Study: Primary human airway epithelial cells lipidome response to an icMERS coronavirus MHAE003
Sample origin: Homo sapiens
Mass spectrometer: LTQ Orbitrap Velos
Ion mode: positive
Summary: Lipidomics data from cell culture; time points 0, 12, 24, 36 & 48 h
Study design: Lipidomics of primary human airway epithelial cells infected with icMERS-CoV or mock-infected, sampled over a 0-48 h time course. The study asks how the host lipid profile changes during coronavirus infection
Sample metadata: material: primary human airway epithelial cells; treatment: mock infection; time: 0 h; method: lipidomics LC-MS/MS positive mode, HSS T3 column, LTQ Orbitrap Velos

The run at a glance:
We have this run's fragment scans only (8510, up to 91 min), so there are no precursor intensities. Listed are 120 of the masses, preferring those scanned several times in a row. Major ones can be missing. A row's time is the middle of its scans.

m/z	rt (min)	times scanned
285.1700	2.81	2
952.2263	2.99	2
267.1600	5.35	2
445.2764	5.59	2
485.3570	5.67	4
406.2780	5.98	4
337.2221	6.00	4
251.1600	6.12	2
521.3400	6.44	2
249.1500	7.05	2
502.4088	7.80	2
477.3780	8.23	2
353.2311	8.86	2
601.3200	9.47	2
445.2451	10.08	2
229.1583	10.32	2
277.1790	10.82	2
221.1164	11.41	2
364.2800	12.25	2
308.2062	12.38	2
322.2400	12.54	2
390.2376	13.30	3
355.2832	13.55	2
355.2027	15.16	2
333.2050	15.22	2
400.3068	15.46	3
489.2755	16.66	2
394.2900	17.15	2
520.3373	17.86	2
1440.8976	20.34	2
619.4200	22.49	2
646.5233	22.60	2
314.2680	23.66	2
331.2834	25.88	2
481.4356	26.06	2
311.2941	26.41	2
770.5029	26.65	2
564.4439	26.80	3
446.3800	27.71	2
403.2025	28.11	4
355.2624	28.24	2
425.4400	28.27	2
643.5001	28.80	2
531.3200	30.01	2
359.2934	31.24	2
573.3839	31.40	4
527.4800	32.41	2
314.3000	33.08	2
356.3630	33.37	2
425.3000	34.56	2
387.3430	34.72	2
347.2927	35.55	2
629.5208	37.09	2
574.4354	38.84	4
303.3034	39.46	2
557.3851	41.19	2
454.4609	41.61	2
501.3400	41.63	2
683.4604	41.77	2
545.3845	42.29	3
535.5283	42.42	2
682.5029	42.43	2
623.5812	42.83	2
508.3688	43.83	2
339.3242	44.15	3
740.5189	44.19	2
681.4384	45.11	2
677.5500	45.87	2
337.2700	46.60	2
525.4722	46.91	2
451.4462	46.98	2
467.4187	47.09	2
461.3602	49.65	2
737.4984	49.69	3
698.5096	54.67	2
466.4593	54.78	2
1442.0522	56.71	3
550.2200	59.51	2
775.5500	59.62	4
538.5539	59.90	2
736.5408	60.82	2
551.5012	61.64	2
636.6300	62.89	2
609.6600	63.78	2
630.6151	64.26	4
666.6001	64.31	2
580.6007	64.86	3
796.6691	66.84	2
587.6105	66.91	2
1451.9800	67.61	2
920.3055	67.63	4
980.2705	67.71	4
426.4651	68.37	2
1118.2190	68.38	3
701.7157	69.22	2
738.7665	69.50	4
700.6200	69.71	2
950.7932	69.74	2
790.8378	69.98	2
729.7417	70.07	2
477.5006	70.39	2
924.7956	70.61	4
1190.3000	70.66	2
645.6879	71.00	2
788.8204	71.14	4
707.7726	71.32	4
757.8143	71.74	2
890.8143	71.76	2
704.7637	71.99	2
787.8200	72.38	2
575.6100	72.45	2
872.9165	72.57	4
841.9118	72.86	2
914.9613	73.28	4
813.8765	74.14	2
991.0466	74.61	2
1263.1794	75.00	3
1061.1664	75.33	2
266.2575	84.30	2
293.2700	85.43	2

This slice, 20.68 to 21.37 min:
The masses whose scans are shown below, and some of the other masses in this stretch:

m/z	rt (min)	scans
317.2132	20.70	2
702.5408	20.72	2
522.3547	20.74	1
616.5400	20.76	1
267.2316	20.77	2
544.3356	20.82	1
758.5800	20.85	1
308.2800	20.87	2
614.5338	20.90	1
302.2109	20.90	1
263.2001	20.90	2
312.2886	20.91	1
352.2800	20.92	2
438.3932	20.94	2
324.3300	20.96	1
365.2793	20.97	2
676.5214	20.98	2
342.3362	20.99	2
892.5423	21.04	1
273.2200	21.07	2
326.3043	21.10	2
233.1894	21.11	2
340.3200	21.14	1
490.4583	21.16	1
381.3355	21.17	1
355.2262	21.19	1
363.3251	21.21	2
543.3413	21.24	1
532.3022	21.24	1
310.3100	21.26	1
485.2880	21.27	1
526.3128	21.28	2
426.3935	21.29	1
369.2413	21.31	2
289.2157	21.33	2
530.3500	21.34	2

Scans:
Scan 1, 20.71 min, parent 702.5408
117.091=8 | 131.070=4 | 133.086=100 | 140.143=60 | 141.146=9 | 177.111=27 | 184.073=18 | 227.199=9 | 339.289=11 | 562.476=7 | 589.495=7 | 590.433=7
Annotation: Tentative formulas, best first: C39H77NO7P+ 0.68. Top candidate: [M+H]+ of C39H76NO7P. Assuming C39H77NO7P+: fragment formulas: 589.495 C34H70O5P+, 339.289 C21H39O3+, 227.199 C14H27O2+, 184.073 C5H15NO4P+, 140.143 C9H18N+, 131.070 C6H11O3+, 117.091 C6H13O2+.

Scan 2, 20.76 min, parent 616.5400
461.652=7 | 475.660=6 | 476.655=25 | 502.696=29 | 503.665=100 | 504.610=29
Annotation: Likely inorganic or metal-containing ion. A better scan would help confirm this.

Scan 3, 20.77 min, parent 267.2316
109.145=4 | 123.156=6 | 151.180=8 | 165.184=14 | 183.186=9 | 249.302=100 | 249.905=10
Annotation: Composition C17H31O2+; not identified further. A better scan would help confirm this. Some main peaks are unassigned, so the spectrum may be mixed.

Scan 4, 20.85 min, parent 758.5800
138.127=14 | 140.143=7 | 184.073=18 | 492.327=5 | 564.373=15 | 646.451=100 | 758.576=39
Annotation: Fragments with one fitting formula: 140.143 C9H18N+, 138.127 C9H16N+. Tentative formulas, best first: C42H80NO10+ 0.11.

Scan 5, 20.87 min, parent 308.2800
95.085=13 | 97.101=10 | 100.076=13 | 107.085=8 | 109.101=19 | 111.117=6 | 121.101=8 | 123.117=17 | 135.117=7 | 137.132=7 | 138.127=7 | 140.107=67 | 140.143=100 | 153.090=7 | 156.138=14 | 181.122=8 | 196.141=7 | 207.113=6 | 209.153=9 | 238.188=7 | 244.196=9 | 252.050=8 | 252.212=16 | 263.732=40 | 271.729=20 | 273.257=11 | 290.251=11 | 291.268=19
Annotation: Fragments with one fitting formula: 107.085 C8H11+, 97.101 C7H13+, 95.085 C7H11+.

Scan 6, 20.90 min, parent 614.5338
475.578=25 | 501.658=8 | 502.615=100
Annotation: Likely inorganic or metal-containing ion. A better scan would help confirm this.

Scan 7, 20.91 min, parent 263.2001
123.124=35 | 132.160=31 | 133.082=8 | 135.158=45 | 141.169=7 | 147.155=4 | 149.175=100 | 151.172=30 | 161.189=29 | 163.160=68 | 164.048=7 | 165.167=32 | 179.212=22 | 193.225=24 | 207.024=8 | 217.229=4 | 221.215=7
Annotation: Composition C17H27O2+; not identified further. A better scan would help confirm this. Some main peaks are unassigned, so the spectrum may be mixed.

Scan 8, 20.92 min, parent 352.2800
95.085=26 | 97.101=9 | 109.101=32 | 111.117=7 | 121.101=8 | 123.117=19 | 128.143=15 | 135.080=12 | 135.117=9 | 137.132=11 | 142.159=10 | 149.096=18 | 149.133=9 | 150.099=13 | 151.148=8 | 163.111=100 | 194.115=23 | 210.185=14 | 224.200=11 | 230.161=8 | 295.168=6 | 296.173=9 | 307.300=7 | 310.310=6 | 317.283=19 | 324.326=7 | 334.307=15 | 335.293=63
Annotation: Fragments with one fitting formula: 151.148 C11H19+, 142.159 C9H20N+, 137.132 C10H17+, 135.117 C10H15+, 128.143 C8H18N+, 123.117 C9H15+, 121.101 C9H13+, 111.117 C8H15+, 109.101 C8H13+, 97.101 C7H13+, 95.085 C7H11+.

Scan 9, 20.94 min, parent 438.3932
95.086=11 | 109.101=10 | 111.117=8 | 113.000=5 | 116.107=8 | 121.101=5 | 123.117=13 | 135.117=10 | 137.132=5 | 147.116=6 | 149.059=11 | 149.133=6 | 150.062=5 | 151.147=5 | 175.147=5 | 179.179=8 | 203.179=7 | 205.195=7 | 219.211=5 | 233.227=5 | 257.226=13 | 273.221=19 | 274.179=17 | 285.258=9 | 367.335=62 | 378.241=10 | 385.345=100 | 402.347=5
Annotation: Best ion formula, uncertain: C27H52NO3+.
Possible structures for C27H48O3 [M+NH4]+ (probability): Cholestane-3,5,6-triol, CC(C)CCCC(C)C1CCC2C3CC(O)C4(O)CC(O)CCC4(C)C3CCC12C: 0.09 | 5beta-cholestane-3alpha,7alpha,12alpha-triol, CC(C)CCCC(C)C1CCC2C3C(O)CC4CC(O)CCC4(C)C3CC(O)C12C: 0.04 | other: 0.87
Annotated peaks: 95.086 C7H11+ | 109.101 C8H13+ | 111.117 C8H15+ | 121.101 C9H13+ | 123.117 C9H15+ | 135.117 C10H15+ | 137.132 C10H17+ | 147.116 C11H15+ | 149.059 C9H9O2+ | 149.133 C11H17+ | 151.147 C11H19+ | 175.147 C13H19+ | 179.179 C13H23+ | 203.179 C15H23+ | 205.195 C15H25+ | 219.211 C16H27+ | 233.227 C17H29+ | 367.335 C27H43+ | 385.345 C27H45O+ (loss of 2 H2O + NH3)

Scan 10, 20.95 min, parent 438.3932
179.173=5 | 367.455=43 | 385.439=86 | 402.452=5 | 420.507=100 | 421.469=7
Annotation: Best ion formula, uncertain: C27H52NO3+. A better scan would help confirm this. Some main peaks are unassigned, so the spectrum may be mixed.

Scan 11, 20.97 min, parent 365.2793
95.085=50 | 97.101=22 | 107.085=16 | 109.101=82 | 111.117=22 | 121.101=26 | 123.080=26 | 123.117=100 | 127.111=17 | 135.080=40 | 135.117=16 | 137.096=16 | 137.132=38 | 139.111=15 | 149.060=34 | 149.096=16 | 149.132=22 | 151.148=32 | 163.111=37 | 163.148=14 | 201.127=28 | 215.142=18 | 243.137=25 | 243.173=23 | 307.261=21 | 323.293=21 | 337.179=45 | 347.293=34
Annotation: Fragments with one fitting formula: 163.148 C12H19+, 151.148 C11H19+, 149.132 C11H17+, 149.096 C10H13O+, 137.132 C10H17+, 135.117 C10H15+, 123.117 C9H15+, 121.101 C9H13+, 111.117 C8H15+, 109.101 C8H13+, 107.085 C8H11+, 97.101 C7H13+, 95.085 C7H11+. Tentative formulas, best first: C21H37N2O3+ 0.14.

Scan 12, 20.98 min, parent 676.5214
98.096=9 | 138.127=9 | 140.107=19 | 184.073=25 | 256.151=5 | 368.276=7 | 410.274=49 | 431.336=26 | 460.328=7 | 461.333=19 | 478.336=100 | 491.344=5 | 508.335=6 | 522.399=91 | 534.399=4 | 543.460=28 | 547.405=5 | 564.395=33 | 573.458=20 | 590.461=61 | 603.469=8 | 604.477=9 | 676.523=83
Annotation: Fragments with one fitting formula: 138.127 C9H16N+, 98.096 C6H12N+.

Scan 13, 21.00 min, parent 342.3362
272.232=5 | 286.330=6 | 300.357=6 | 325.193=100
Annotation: Best ion formula, uncertain: C21H44NO2+. A better scan would help confirm this. Some main peaks are unassigned, so the spectrum may be mixed.

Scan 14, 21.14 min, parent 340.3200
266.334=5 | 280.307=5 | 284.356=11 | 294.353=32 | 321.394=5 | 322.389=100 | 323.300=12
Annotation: Best ion formula, uncertain: C21H42NO2+. Some main peaks are unassigned, so the spectrum may be mixed.

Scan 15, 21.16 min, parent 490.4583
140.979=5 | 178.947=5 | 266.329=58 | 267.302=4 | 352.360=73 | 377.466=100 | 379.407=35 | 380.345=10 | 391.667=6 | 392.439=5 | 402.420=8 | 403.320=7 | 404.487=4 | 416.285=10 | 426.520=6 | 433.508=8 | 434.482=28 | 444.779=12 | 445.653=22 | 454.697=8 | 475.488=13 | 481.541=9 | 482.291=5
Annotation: Composition C28H56N7+; not identified further. A better scan would help confirm this.

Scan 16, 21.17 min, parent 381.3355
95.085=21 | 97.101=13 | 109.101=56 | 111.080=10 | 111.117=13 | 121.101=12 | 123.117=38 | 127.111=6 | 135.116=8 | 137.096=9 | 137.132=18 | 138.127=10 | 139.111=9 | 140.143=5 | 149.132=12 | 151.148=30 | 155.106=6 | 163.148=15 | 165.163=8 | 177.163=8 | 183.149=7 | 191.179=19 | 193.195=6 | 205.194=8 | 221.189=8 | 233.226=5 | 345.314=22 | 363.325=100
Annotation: Likely formula C24H44O3 ([M+H]+, ion C24H45O3+).
Annotated peaks: 95.085 C7H11+ | 97.101 C7H13+ | 109.101 C8H13+ | 111.080 C7H11O+ | 111.117 C8H15+ | 121.101 C9H13+ | 123.117 C9H15+ | 127.111 C8H15O+ | 135.116 C10H15+ | 137.096 C9H13O+ | 137.132 C10H17+ | 139.111 C9H15O+ | 149.132 C11H17+ | 151.148 C11H19+ | 155.106 C9H15O2+ | 163.148 C12H19+ | 165.163 C12H21+ | 177.163 C13H21+ | 191.179 C14H23+ (loss of C10H22O3) | 193.195 C14H25+ (loss of C10H20O3) | 205.194 C15H25+ (loss of C9H20O3) | 221.189 C15H25O+ (loss of C9H20O2) | 233.226 C17H29+ (loss of C7H16O3) | 345.314 C24H41O+ (loss of 2 H2O) | 363.325 C24H43O2+ (loss of H2O)

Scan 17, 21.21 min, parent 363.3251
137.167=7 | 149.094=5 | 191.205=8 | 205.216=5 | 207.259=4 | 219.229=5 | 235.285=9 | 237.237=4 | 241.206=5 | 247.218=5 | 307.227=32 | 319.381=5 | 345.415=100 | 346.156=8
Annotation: Elutes with scan 16, and together they fit one molecule, C24H44O3, as [M+H]+ there and [M+H-H2O]+ here. So this ion is probably C24H43O2+.

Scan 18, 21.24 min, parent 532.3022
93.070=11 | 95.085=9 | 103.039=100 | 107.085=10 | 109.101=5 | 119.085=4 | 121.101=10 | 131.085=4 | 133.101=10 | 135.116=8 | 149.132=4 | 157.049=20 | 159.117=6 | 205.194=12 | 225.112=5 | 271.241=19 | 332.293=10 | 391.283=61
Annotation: Best ion formula, uncertain: C26H47NO8P+. Likely class: Glycerophospholipids.
Annotated peaks: 93.070 C7H9+ | 95.085 C7H11+ | 103.039 C4H7O3+ | 107.085 C8H11+ | 109.101 C8H13+ | 119.085 C9H11+ | 121.101 C9H13+ | 131.085 C10H11+ | 133.101 C10H13+ | 135.116 C10H15+ | 149.132 C11H17+ | 157.049 C7H9O4+ | 159.117 C12H15+ | 205.194 C15H25+ | 225.112 C12H17O4+ | 271.241 C20H31+ | 332.293 C22H38NO+ | 391.283 C24H39O4+ (loss of C2H8NO4P)

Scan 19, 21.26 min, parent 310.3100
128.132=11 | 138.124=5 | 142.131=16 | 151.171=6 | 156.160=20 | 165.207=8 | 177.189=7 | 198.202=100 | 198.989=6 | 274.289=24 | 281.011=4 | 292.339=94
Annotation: Best ion formula, uncertain: C20H40NO+. A better scan would help confirm this. Some main peaks are unassigned, so the spectrum may be mixed.

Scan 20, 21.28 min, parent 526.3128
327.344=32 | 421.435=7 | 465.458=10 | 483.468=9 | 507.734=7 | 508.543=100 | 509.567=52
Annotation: Composition C24H49NO9P+; not identified further. A better scan would help confirm this. Some main peaks are unassigned, so the spectrum may be mixed.

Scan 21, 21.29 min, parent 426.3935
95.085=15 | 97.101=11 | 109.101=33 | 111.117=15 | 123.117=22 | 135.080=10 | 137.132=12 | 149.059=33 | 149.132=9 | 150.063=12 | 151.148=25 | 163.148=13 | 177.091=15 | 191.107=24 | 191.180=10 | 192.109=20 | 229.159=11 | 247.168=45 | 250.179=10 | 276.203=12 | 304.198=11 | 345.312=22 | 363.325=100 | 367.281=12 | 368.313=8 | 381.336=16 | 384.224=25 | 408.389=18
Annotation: Best ion formula, uncertain: C26H52NO3+. A better scan would help confirm this.
Annotated peaks: 95.085 C7H11+ | 97.101 C7H13+ | 109.101 C8H13+ | 111.117 C8H15+ | 123.117 C9H15+ | 135.080 C9H11O+ | 137.132 C10H17+ | 149.132 C11H17+ | 151.148 C11H19+ | 163.148 C12H19+ | 345.312 C24H41O+ | 363.325 C24H43O2+ | 368.313 C22H42NO3+ (loss of C4H10) | 381.336 C24H45O3+ (loss of C2H7N)

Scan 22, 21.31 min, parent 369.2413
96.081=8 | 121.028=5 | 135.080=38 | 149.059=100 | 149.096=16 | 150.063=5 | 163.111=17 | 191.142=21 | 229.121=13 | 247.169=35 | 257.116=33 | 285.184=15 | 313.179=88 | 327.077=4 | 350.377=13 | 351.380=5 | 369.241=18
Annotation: Likely formula C24H32O3 ([M+H]+, ion C24H33O3+).
Annotated peaks: 121.028 C7H5O2+ | 135.080 C9H11O+ | 149.059 C9H9O2+ | 149.096 C10H13O+ | 163.111 C11H15O+ | 191.142 C13H19O+ (loss of C11H14O2) | 229.121 C15H17O2+ (loss of C9H16O) | 247.169 C16H23O2+ (loss of C8H10O) | 257.116 C16H17O3+ (loss of C8H16) | 285.184 C19H25O2+ (loss of C5H8O) | 313.179 C20H25O3+ (loss of C4H8) | 369.241 C24H33O3+ precursor

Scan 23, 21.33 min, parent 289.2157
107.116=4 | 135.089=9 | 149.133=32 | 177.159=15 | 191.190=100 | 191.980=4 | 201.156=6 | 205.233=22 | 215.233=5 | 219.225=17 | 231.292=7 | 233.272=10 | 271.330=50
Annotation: Composition C19H29O2+; not identified further. A better scan would help confirm this. Some main peaks are unassigned, so the spectrum may be mixed.

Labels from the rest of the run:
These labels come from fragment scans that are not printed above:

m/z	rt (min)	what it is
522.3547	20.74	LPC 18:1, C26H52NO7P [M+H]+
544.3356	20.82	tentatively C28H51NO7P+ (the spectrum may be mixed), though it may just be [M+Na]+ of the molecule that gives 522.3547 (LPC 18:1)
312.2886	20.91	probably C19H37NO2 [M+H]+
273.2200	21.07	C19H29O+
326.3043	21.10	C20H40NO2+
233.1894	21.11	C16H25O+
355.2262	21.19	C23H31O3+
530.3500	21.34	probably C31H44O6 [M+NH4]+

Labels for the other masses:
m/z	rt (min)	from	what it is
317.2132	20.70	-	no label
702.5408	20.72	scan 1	no label
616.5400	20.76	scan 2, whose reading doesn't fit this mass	no label
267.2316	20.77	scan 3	probably C17H31O2+ (the spectrum may be mixed)
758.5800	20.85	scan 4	no label
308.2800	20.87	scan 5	no label
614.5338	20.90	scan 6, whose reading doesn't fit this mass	no label
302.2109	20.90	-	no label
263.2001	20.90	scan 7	probably C17H27O2+ (the spectrum may be mixed)
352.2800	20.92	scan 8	no label
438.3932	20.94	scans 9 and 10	tentatively C27H52NO3+
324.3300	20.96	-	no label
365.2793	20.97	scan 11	no label
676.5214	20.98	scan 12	no label
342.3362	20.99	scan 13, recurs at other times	tentatively C21H44NO2+ (the spectrum may be mixed) (perhaps background, or a peak's tail)
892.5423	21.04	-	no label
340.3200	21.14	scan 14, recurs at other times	tentatively C21H42NO2+ (the spectrum may be mixed) (perhaps background, or a peak's tail)
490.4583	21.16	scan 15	probably C28H56N7+
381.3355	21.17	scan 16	probably C24H44O3 [M+H]+
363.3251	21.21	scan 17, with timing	probably [M+H-H2O]+ of the molecule that gives 381.3355 (C24H44O3)
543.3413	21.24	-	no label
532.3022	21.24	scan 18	tentatively C26H47NO8P+
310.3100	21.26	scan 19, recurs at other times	tentatively C20H40NO+ (the spectrum may be mixed) (perhaps background, or a peak's tail)
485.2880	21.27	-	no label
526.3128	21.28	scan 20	probably C24H49NO9P+ (the spectrum may be mixed)
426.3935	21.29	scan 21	tentatively C26H52NO3+
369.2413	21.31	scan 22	probably C24H32O3 [M+H]+
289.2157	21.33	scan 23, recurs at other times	probably C19H29O2+ (the spectrum may be mixed) (perhaps background, or a peak's tail)

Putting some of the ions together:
- At 21.17 min, 2 masses probably come from one molecule, C24H44O3: 381.3355 [M+H]+ and 363.3251 [M+H-H2O]+.